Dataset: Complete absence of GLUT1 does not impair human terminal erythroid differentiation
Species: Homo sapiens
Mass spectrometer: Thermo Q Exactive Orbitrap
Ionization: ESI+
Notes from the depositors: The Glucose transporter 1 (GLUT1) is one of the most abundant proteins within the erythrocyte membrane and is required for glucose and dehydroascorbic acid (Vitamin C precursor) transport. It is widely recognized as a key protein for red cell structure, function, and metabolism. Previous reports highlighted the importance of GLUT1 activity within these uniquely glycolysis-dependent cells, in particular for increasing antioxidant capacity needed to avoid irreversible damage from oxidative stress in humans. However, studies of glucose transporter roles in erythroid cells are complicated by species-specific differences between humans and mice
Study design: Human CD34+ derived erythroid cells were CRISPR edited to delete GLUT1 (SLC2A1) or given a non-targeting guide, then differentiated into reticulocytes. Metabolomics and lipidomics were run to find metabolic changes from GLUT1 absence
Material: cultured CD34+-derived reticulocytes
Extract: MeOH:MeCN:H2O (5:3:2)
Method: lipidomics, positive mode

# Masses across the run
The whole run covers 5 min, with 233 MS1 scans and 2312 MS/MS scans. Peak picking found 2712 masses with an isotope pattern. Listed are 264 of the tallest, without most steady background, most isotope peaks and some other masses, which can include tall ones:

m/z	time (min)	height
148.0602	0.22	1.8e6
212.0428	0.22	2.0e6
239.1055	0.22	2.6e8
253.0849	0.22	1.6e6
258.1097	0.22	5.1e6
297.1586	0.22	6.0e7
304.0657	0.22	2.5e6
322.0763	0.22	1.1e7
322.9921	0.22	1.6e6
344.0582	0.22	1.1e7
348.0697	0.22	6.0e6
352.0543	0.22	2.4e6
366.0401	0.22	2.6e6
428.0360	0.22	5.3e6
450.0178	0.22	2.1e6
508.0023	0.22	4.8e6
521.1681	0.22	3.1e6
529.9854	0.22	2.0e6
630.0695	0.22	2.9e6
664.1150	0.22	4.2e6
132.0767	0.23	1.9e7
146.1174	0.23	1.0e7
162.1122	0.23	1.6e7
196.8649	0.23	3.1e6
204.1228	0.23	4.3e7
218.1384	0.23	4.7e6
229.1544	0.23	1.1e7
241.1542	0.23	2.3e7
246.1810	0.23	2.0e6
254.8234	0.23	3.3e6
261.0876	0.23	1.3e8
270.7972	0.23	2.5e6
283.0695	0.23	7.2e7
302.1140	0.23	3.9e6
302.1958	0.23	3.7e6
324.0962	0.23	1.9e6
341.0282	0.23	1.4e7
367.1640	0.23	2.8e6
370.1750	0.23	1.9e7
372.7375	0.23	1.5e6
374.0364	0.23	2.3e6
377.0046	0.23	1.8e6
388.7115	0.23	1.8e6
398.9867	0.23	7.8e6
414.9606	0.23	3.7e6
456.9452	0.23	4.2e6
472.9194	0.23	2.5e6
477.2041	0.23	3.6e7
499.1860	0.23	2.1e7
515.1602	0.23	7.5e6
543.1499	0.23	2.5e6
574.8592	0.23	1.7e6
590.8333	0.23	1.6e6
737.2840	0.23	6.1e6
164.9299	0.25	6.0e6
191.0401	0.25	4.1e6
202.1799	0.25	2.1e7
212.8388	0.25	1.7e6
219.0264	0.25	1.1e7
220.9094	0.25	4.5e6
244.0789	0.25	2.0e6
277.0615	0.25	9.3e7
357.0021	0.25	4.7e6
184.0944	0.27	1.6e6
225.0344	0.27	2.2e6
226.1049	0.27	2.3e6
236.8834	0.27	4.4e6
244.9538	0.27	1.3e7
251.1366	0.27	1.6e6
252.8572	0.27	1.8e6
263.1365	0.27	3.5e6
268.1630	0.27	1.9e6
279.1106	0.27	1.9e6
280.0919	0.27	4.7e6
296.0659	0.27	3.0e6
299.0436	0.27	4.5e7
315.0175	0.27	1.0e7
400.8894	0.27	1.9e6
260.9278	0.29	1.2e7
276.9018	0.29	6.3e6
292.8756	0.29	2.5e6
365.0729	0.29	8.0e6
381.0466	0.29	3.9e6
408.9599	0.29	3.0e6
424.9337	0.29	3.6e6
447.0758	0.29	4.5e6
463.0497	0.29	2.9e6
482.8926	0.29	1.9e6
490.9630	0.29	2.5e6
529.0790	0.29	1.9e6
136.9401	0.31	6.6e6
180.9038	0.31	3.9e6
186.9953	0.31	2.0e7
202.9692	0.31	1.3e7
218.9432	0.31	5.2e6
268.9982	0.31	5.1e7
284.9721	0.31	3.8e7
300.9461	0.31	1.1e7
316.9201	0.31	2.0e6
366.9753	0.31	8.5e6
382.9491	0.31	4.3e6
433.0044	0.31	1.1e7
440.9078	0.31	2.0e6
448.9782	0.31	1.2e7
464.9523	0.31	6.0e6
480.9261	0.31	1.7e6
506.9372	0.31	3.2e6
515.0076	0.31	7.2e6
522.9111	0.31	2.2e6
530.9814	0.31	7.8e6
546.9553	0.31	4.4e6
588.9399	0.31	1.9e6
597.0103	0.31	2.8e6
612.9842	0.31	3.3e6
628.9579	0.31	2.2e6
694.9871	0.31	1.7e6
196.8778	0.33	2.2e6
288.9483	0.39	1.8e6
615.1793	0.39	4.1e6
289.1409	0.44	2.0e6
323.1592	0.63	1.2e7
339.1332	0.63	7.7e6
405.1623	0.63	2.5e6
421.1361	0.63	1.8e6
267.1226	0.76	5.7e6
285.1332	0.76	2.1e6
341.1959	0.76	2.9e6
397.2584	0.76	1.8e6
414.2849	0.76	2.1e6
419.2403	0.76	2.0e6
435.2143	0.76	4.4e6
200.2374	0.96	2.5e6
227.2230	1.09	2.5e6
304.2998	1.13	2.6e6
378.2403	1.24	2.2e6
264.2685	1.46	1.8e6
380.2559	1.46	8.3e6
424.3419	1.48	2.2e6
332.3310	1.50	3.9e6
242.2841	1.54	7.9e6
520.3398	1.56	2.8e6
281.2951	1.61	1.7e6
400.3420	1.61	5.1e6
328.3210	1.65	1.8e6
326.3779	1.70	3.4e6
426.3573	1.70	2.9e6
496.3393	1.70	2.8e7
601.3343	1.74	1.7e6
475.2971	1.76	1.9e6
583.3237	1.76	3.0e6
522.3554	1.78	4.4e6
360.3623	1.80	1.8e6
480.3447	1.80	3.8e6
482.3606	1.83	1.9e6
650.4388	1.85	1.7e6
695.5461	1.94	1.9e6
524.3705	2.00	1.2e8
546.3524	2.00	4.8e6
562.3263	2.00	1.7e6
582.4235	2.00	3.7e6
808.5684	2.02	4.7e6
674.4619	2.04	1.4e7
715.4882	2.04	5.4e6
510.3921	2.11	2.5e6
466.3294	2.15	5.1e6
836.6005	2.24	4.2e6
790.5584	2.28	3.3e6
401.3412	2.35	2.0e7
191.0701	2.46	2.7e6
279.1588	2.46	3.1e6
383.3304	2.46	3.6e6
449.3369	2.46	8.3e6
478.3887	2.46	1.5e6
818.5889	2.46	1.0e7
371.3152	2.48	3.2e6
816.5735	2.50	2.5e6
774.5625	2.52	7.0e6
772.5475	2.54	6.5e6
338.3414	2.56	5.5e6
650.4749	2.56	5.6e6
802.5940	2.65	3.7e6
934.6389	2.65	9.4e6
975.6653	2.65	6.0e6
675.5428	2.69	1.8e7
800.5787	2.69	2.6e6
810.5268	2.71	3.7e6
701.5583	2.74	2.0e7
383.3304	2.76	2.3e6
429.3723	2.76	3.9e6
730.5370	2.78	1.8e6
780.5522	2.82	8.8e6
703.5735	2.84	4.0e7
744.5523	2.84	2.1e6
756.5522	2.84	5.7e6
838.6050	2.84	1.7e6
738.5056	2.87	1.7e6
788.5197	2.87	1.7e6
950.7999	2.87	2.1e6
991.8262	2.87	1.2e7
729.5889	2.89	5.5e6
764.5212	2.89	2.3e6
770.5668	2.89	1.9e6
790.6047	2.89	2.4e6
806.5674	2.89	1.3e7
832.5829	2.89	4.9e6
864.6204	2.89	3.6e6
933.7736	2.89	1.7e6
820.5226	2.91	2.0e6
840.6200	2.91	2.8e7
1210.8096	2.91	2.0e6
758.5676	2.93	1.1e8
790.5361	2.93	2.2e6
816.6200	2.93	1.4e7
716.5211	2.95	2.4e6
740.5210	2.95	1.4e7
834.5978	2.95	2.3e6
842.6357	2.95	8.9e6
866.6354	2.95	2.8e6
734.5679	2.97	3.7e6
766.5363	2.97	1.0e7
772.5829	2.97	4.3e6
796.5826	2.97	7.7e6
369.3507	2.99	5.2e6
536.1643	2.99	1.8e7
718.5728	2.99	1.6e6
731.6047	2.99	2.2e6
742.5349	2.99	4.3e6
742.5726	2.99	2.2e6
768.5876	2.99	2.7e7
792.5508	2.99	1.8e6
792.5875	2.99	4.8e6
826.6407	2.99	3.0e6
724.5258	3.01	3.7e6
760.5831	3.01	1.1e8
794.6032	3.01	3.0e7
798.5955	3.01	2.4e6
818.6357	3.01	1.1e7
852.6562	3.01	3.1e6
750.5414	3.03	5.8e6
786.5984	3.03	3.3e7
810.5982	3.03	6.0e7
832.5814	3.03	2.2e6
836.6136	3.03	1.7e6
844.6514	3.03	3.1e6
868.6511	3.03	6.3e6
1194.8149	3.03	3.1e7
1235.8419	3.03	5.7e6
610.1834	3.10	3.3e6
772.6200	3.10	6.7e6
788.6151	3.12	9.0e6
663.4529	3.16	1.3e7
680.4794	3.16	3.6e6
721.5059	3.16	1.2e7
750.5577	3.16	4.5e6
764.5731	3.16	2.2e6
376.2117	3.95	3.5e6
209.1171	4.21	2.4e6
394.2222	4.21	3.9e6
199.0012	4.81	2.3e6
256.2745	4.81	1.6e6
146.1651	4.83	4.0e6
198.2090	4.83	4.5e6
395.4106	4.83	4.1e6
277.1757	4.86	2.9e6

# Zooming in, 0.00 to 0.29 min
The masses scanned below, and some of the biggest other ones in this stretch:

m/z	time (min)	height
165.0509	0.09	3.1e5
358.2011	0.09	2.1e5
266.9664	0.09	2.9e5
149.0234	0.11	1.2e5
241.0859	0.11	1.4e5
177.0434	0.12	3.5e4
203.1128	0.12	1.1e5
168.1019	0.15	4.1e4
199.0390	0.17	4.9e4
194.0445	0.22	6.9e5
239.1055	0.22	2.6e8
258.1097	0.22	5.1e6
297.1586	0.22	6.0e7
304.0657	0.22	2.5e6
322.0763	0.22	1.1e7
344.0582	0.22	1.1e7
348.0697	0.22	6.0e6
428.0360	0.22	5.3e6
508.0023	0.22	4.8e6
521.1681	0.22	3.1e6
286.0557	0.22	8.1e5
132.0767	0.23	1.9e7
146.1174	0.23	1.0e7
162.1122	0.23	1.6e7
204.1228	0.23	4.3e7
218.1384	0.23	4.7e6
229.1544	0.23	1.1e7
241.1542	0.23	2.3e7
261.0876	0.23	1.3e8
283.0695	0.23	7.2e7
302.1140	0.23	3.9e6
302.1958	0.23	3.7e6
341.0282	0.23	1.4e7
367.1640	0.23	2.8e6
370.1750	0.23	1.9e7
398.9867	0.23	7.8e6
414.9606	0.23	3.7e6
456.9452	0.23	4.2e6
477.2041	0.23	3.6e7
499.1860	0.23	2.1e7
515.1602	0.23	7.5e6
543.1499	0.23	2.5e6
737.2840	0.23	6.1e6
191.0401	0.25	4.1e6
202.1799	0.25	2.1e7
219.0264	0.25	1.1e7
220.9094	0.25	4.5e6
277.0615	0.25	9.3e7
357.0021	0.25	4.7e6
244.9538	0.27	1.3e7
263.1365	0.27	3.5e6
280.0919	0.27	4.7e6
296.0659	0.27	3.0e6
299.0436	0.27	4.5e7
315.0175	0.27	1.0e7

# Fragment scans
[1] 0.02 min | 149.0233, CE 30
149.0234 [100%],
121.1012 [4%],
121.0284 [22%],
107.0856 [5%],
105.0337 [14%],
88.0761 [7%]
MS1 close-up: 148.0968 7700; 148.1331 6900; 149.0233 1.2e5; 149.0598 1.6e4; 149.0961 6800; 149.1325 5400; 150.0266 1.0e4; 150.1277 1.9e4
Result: Ion formula C8H5O3+; adduct and structure open.
Peak assignments:
105.0337 C7H5O+ (loss of CO2)
121.0284 C7H5O2+ (loss of CO)
149.0234 C8H5O3+ (precursor)

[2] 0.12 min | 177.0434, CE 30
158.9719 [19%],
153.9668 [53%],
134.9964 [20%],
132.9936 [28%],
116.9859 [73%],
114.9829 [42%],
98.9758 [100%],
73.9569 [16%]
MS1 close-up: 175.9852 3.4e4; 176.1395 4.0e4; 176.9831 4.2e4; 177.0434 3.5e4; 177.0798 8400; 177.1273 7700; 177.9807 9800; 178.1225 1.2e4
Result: Reads as calcium adduct ion (CaC6H12NONa+). The spectrum may be mixed.

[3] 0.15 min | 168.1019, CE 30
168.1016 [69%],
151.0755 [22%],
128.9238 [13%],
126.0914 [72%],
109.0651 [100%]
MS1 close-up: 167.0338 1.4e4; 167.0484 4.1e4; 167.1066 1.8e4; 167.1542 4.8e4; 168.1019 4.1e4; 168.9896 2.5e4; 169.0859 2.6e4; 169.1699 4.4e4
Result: Likely formula C9H13NO2 ([M+H]+, ion C9H14NO2+).
Peak assignments:
109.0651 C7H9O+ (loss of C2H5NO)
126.0914 C7H12NO+ (loss of C2H2O)
151.0755 C9H11O2+ (loss of NH3)
168.1016 C9H14NO2+ (precursor)
Ranked candidates:
Azaspirodecanedione, O=C1CC2(CCCC2)CC(=O)N1 as [M+H]+: 29%
p-Tolyl acetate, CC(=O)Oc1ccc(C)cc1 as [M+NH4]+: 12%
o-Tolyl acetate, CC(=O)Oc1ccccc1C as [M+NH4]+: 4%
other: 55%

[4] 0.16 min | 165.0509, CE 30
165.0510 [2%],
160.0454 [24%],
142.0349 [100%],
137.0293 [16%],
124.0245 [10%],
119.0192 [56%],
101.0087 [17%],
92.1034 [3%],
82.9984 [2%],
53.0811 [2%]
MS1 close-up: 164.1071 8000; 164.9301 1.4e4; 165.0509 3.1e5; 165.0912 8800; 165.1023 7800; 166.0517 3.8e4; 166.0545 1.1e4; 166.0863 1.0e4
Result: Reads as magnesium adduct ion (MgC6H9N2O2+).

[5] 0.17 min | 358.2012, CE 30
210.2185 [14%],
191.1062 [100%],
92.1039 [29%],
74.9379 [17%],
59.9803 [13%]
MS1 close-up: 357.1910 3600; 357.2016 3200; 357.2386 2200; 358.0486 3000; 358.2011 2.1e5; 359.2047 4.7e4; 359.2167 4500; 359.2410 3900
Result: Ion formula C21H28NO4+; adduct and structure open. A better scan would help confirm this.
Peak assignments:
191.1062 C12H15O2+
Ranked candidates for C21H24O4 [M+NH4]+:
Bisphenol A diglycidyl ether, CC(C)(c1ccc(OCC2CO2)cc1)c1ccc(OCC2CO2)cc1: 39%
other: 61%

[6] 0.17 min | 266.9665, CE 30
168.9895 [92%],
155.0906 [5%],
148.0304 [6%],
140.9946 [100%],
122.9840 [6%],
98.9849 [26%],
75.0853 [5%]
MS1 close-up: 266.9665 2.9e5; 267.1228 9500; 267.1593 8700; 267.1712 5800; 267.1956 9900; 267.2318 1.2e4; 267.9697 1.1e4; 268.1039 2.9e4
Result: [M+H]+ of C3H8O10P2; best candidate, uncertain: 2,3-Bisphosphoglyceric acid, O=C(O)C(COP(=O)(O)O)OP(=O)(O)O. Class: Organic phosphonic acids and derivatives.
Peak assignments:
98.9849 H4O4P+
122.9840 C2H4O4P+
140.9946 C2H6O5P+
168.9895 C3H6O6P+ (loss of H3PO4)
Ranked candidates for C3H8O10P2 [M+H]+:
2,3-Bisphosphoglyceric acid, O=C(O)C(COP(=O)(O)O)OP(=O)(O)O: 58%
1,3-Bisphosphoglyceric acid, O=C(OP(=O)(O)O)C(O)COP(=O)(O)O: 9%
(1,2-dihydroxy-3-oxo-3-phosphonooxypropyl)phosphonic acid, O=C(OP(=O)(O)O)C(O)C(O)P(=O)(O)O: 3%
other: 30%

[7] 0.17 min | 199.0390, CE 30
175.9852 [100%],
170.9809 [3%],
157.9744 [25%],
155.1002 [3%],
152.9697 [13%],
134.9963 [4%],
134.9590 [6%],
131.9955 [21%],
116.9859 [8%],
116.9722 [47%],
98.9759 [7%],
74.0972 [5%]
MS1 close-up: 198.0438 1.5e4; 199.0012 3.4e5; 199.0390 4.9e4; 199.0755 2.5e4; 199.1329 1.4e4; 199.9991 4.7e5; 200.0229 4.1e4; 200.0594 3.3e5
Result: Reads as inorganic or metal-containing ion. The spectrum may be mixed.

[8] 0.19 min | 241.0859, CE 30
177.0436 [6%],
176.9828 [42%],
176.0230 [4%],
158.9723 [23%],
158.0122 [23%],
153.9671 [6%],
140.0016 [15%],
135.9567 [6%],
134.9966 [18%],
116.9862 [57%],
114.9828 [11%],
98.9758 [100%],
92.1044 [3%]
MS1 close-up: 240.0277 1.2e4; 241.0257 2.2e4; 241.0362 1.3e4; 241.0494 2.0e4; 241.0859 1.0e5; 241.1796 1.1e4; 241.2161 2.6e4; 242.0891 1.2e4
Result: Reads as calcium adduct ion (CaC9H17N2O3+). The spectrum may be mixed.

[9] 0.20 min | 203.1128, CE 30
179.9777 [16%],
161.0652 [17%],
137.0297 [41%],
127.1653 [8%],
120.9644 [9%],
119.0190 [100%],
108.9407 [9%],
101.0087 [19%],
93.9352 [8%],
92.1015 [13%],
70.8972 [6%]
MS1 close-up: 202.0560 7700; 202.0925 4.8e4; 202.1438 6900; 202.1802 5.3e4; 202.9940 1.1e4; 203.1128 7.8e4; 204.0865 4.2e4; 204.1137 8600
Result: Reads as magnesium adduct ion (MgC8H19O4+).

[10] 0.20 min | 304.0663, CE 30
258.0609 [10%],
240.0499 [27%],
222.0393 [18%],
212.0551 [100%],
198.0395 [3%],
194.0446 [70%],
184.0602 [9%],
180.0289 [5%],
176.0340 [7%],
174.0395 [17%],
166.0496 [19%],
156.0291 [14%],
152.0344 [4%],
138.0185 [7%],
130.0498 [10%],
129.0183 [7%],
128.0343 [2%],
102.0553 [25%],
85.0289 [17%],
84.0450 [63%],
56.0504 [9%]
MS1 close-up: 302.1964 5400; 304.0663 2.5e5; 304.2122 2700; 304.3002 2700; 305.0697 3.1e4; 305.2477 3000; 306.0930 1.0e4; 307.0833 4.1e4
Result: Ion formula C11H14NO9+; adduct and structure open.
Peak assignments:
56.0504 C3H6N+
84.0450 C4H6NO+
85.0289 C4H5O2+
102.0553 C4H8NO2+
129.0183 C5H5O4+
130.0498 C5H8NO3+
138.0185 C6H4NO3+
156.0291 C6H6NO4+
166.0496 C8H8NO3+
174.0395 C6H8NO5+
176.0340 C9H6NO3+
180.0289 C8H6NO4+
184.0602 C8H10NO4+
194.0446 C9H8NO4+
212.0551 C9H10NO5+ (loss of C2H4O4)
258.0609 C10H12NO7+ (loss of CH2O2)
Ranked candidates:
O=C(O)CCC(C(=O)O)N1C(=O)CC(O)(CC(=O)O)C1=O as [M+H]+: 18%
O=C(O)CCC(NC(=O)CC(O)(CC(=O)O)C(=O)O)C(=O)O as [M+H-H2O]+: 7%
other: 75%

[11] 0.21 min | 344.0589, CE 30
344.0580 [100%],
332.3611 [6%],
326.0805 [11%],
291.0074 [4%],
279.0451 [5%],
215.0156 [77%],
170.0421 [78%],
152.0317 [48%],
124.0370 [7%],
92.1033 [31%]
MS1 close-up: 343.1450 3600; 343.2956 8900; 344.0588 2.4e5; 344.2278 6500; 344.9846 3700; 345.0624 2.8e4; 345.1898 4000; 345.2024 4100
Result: Likely formula C11H15NO10 ([M+Na]+, ion C11H15NNaO10+). Class: Carboxylic acids and derivatives. A better scan would help confirm this.
Peak assignments:
124.0370 C4H7NNaO2+
152.0317 C5H7NNaO3+
170.0421 C5H9NNaO4+
344.0580 C11H15NNaO10+ (precursor)
Ranked candidates for C11H15NO10 [M+Na]+:
NC(CCC(=O)OC(CC(=O)O)(CC(=O)O)C(=O)O)C(=O)O: 8%
NC(CCC(=O)O)C(=O)OC(CC(=O)O)(CC(=O)O)C(=O)O: 6%
O=C(O)CCC(NC(=O)C(O)(CC(=O)O)CC(=O)O)C(=O)O: 6%
O=C(O)CCC(NC(=O)CC(O)(CC(=O)O)C(=O)O)C(=O)O: 6%
NC(CCC(=O)O)C(=O)OC(=O)CC(O)(CC(=O)O)C(=O)O: 3%
other: 71%

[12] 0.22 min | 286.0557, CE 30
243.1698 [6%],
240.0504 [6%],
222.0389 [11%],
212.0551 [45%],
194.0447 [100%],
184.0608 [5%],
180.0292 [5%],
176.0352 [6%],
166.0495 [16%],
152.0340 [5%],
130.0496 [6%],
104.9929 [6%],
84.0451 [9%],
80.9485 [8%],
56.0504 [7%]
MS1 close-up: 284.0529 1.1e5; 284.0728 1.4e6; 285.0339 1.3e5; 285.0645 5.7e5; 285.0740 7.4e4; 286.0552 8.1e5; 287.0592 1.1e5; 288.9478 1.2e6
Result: Ion formula C11H12NO8+; adduct and structure open.
Peak assignments:
56.0504 C3H6N+
84.0451 C4H6NO+
130.0496 C5H8NO3+
152.0340 C7H6NO3+
166.0495 C8H8NO3+
176.0352 C9H6NO3+
180.0292 C8H6NO4+
184.0608 C8H10NO4+
194.0447 C9H8NO4+ (loss of C2H4O4)
212.0551 C9H10NO5+ (loss of C2H2O3)
240.0504 C10H10NO6+ (loss of CH2O2)
Ranked candidates:
2-(4-carboxy-2,6-dioxo-3H-pyridin-1-yl)pentanedioic acid, O=C(O)CCC(C(=O)O)N1C(=O)C=C(C(=O)O)CC1=O as [M+H]+: 8%
O=C(O)CCC(C(=O)O)N1C(=O)CC(O)(CC(=O)O)C1=O as [M+H-H2O]+: 6%
other: 86%

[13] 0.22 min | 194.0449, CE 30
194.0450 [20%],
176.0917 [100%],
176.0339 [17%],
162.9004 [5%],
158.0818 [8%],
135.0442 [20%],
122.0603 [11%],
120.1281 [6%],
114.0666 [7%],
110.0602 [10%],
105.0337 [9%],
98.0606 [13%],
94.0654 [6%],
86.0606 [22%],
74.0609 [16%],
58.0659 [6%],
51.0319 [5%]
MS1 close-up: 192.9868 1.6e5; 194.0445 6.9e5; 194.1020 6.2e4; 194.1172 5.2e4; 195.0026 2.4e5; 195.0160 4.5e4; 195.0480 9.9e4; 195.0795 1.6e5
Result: Appears at about the same time as scan 10, which has this ion among its fragments, so it may be a piece broken off in the ion source. Going by this scan only: Losses from the precursor: H2O to 176.0339. No confident formula. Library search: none.

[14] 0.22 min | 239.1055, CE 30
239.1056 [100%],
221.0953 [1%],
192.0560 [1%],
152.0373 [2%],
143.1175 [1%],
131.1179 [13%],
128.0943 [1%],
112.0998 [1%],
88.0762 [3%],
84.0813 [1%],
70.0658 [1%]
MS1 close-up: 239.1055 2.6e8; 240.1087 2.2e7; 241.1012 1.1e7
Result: Level 2: 4-(2-Hydroxyethyl)-1-piperazineethanesulfonic acid | C8H18N2O4S | [M+H]+ | O=S(=O)([O-])CCN1CC[NH+](CCO)CC1.
Peak assignments:
70.0658 C4H8N+
84.0813 C5H10N+
88.0762 C4H10NO+
131.1179 C6H15N2O+
143.1175 C7H15N2O+ (loss of CH4O3S)
152.0373 C4H10NO3S+ (loss of C4H9NO)
221.0953 C8H17N2O3S+ (loss of H2O)
239.1056 C8H19N2O4S+ (precursor)

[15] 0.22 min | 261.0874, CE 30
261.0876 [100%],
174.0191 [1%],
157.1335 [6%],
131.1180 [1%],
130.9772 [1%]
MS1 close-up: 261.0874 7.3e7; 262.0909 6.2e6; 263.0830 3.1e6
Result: Elutes with scan 14, and together they fit one molecule, C8H18N2O4S, as [M+H]+ there and [M+Na]+ here. [M+Na]+ of C8H18N2O4S: 4-(2-Hydroxyethyl)-1-piperazineethanesulfonic acid, O=S(=O)(O)CCN1CCN(CCO)CC1. Class: Diazinanes.
Peak assignments:
130.9772 C2H4NaO3S+
131.1180 C6H15N2O+
157.1335 C8H17N2O+
174.0191 C4H9NNaO3S+ (loss of C4H9NO)
261.0876 C8H18N2NaO4S+ (precursor)
Ranked candidates for C8H18N2O4S [M+Na]+:
4-(2-Hydroxyethyl)-1-piperazineethanesulfonic acid, O=S(=O)(O)CCN1CCN(CCO)CC1: 96%
other: 4%

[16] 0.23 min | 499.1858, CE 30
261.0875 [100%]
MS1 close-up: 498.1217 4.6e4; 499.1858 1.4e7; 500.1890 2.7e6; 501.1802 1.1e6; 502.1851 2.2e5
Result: Appears at about the same time as scan 14, and together they fit one molecule, C8H18N2O4S, as [M+H]+ there and [2M+Na]+ here. So this ion is probably C16H36N4NaO8S2+.

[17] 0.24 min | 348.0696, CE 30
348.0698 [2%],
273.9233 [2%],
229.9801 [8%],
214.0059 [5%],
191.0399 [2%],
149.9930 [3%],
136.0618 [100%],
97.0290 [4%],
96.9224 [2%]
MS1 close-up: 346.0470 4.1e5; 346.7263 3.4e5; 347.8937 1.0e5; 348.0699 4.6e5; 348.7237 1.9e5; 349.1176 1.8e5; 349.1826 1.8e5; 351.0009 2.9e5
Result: [M+H]+ of C10H14N5O7P; best candidate, uncertain: adenosine 5'-monophosphate, Nc1ncnc2c1ncn2C1OC(COP(=O)(O)O)C(O)C1O.
Peak assignments:
97.0290 C5H5O2+
348.0698 C10H15N5O7P+ (precursor)
Ranked candidates for C10H14N5O7P [M+H]+:
adenosine 5'-monophosphate, Nc1ncnc2c1ncn2C1OC(COP(=O)(O)O)C(O)C1O: 61%
2'-Adenylic acid, Nc1ncnc2c1ncn2C1OC(CO)C(O)C1OP(=O)(O)O: 3%
other: 36%

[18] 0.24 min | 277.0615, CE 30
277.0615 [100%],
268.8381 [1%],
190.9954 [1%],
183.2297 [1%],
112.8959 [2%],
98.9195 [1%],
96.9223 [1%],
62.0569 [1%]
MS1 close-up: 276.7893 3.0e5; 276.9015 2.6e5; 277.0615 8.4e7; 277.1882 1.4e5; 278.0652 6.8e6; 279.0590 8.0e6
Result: Ion formula C8H18KN2O4S+; adduct and structure open. This ion alone may not settle the call.

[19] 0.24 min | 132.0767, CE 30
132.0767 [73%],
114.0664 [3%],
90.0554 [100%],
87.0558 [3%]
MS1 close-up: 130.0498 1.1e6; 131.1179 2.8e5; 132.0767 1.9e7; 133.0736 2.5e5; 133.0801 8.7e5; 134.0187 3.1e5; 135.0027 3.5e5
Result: Likely Creatine, CN(CC(=O)O)C(=N)N (C4H9N3O2, [M+H]+). Class: Carboxylic acids and derivatives.
Peak assignments:
90.0554 C3H8NO2+ (loss of CH2N2)
132.0767 C4H10N3O2+ (precursor)
Ranked candidates for C4H9N3O2 [M+H]+:
Creatine, CN(CC(=O)O)C(=N)N: 86%
other: 14%

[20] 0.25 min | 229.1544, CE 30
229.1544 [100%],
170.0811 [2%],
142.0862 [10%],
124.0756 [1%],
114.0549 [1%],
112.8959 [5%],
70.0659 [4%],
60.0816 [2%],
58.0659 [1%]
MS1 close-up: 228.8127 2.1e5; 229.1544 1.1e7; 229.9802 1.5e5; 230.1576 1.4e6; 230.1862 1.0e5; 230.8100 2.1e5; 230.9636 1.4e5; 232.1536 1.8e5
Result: [M]+ of C11H21N2O3; best candidate, uncertain: Tmap, CC(C(=O)N1CCCC1C(=O)[O-])[N+](C)(C)C. Class: Carboxylic acids and derivatives.
Peak assignments:
58.0659 C3H8N+
60.0816 C3H10N+
70.0659 C4H8N+
114.0549 C5H8NO2+
124.0756 C7H10NO+
142.0862 C7H12NO2+ (loss of C4H9NO)
170.0811 C8H12NO3+ (loss of C3H9N)
229.1544 C11H21N2O3+ (precursor)
Ranked candidates for C11H20N2O3 [M]+:
Tmap, CC(C(=O)N1CCCC1C(=O)[O-])[N+](C)(C)C: 69%
other: 31%

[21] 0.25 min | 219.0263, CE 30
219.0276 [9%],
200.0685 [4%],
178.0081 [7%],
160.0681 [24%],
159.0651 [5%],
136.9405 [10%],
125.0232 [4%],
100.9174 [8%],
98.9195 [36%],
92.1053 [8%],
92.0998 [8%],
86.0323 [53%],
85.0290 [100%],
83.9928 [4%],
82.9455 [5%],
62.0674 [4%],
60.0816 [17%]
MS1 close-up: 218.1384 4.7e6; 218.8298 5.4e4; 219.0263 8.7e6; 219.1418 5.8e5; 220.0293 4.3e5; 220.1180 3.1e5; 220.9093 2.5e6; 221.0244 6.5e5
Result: No confident formula. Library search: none.

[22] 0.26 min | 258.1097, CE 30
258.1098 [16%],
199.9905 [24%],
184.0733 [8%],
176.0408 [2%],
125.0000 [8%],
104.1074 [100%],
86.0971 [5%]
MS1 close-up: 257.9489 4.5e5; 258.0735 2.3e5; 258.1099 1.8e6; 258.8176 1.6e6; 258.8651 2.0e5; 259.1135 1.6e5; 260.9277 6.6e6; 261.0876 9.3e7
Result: [M]+, C8H21NO6P, C[N+](C)(C)CCOP(=O)(O)OCC(O)CO, Glycero-3-phosphocholine [level 2] Stereochemistry is not determined. Class: Lipids and lipid-like molecules / Glycerophospholipids.
Peak assignments:
86.0971 C5H12N+
104.1074 C5H14NO+
125.0000 C2H6O4P+
184.0733 C5H15NO4P+ (loss of C3H6O2)
258.1098 C8H21NO6P+ (precursor)

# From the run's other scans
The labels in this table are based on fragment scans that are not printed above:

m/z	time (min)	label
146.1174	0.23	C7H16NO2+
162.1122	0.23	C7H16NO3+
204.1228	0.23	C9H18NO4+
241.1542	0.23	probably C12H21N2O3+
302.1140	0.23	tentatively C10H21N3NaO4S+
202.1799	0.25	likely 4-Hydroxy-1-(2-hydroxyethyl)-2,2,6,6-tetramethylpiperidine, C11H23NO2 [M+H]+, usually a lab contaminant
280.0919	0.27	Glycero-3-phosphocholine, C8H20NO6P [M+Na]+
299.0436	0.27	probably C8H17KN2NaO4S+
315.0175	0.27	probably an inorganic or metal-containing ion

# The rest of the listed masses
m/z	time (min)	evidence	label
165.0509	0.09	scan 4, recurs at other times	probably a magnesium adduct ion (perhaps background, or a peak's tail)
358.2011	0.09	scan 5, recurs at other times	probably C21H28NO4+ (perhaps background, or a peak's tail)
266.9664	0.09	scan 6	tentatively 2,3-Bisphosphoglyceric acid, C3H8O10P2 [M+H]+
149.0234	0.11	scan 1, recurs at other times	C8H5O3+ (perhaps background, or a peak's tail)
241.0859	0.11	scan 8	probably a calcium adduct ion
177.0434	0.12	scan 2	probably a calcium adduct ion
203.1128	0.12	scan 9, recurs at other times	probably a magnesium adduct ion (perhaps background, or a peak's tail)
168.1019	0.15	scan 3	probably C9H13NO2 [M+H]+
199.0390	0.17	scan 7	probably an inorganic or metal-containing ion
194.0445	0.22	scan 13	not assigned
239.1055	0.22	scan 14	putatively 4-(2-Hydroxyethyl)-1-piperazineethanesulfonic acid, C8H18N2O4S [M+H]+, usually a lab contaminant
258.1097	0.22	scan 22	putatively Glycero-3-phosphocholine, C8H21NO6P [M]+
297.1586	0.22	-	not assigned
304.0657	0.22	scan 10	C11H14NO9+
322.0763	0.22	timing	probably [M+H]+ of the molecule that gives 344.0582 (C11H15NO10)
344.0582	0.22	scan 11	probably C11H15NO10 [M+Na]+
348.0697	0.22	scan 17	tentatively adenosine 5'-monophosphate, C10H14N5O7P [M+H]+
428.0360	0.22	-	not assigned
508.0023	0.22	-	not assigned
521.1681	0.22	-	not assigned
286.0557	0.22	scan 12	C11H12NO8+
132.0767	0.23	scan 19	likely Creatine, C4H9N3O2 [M+H]+
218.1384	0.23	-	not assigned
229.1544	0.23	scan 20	tentatively Tmap, C11H21N2O3 [M]+
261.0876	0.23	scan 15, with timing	probably [M+Na]+ of the molecule that gives 239.1055 (C8H18N2O4S), usually a lab contaminant
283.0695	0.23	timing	probably [M+2Na-H]+ of the molecule that gives 239.1055 (C8H18N2O4S), usually a lab contaminant
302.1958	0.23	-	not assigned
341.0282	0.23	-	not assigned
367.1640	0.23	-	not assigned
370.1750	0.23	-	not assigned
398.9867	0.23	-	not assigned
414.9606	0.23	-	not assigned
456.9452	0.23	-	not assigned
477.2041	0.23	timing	probably [2M+H]+ of the molecule that gives 239.1055 (C8H18N2O4S), usually a lab contaminant
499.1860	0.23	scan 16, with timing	probably [2M+Na]+ of the molecule that gives 239.1055 (C8H18N2O4S), usually a lab contaminant
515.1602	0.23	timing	probably [2M+K]+ of the molecule that gives 239.1055 (C8H18N2O4S), usually a lab contaminant
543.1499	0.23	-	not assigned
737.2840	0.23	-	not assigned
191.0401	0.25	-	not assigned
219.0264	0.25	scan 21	not assigned
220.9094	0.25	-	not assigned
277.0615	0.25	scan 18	probably C8H18KN2O4S+
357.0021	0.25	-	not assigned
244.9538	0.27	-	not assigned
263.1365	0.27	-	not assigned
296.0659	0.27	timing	probably [M+K]+ of the molecule that gives 280.0919 (Glycero-3-phosphocholine)

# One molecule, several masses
- At 0.22 min, 6 masses probably come from one molecule, putatively 4-(2-Hydroxyethyl)-1-piperazineethanesulfonic acid (C8H18N2O4S), usually a lab contaminant: 239.1055 [M+H]+, 261.0876 [M+Na]+, 283.0695 [M+2Na-H]+, 477.2041 [2M+H]+, 499.1860 [2M+Na]+ and 515.1602 [2M+K]+.
- At 0.22 min, 2 masses probably come from one molecule, C11H15NO10: 344.0582 [M+Na]+ and 322.0763 [M+H]+.
- At 0.27 min, 2 masses probably come from one molecule, Glycero-3-phosphocholine (C8H20NO6P): 280.0919 [M+Na]+ and 296.0659 [M+K]+.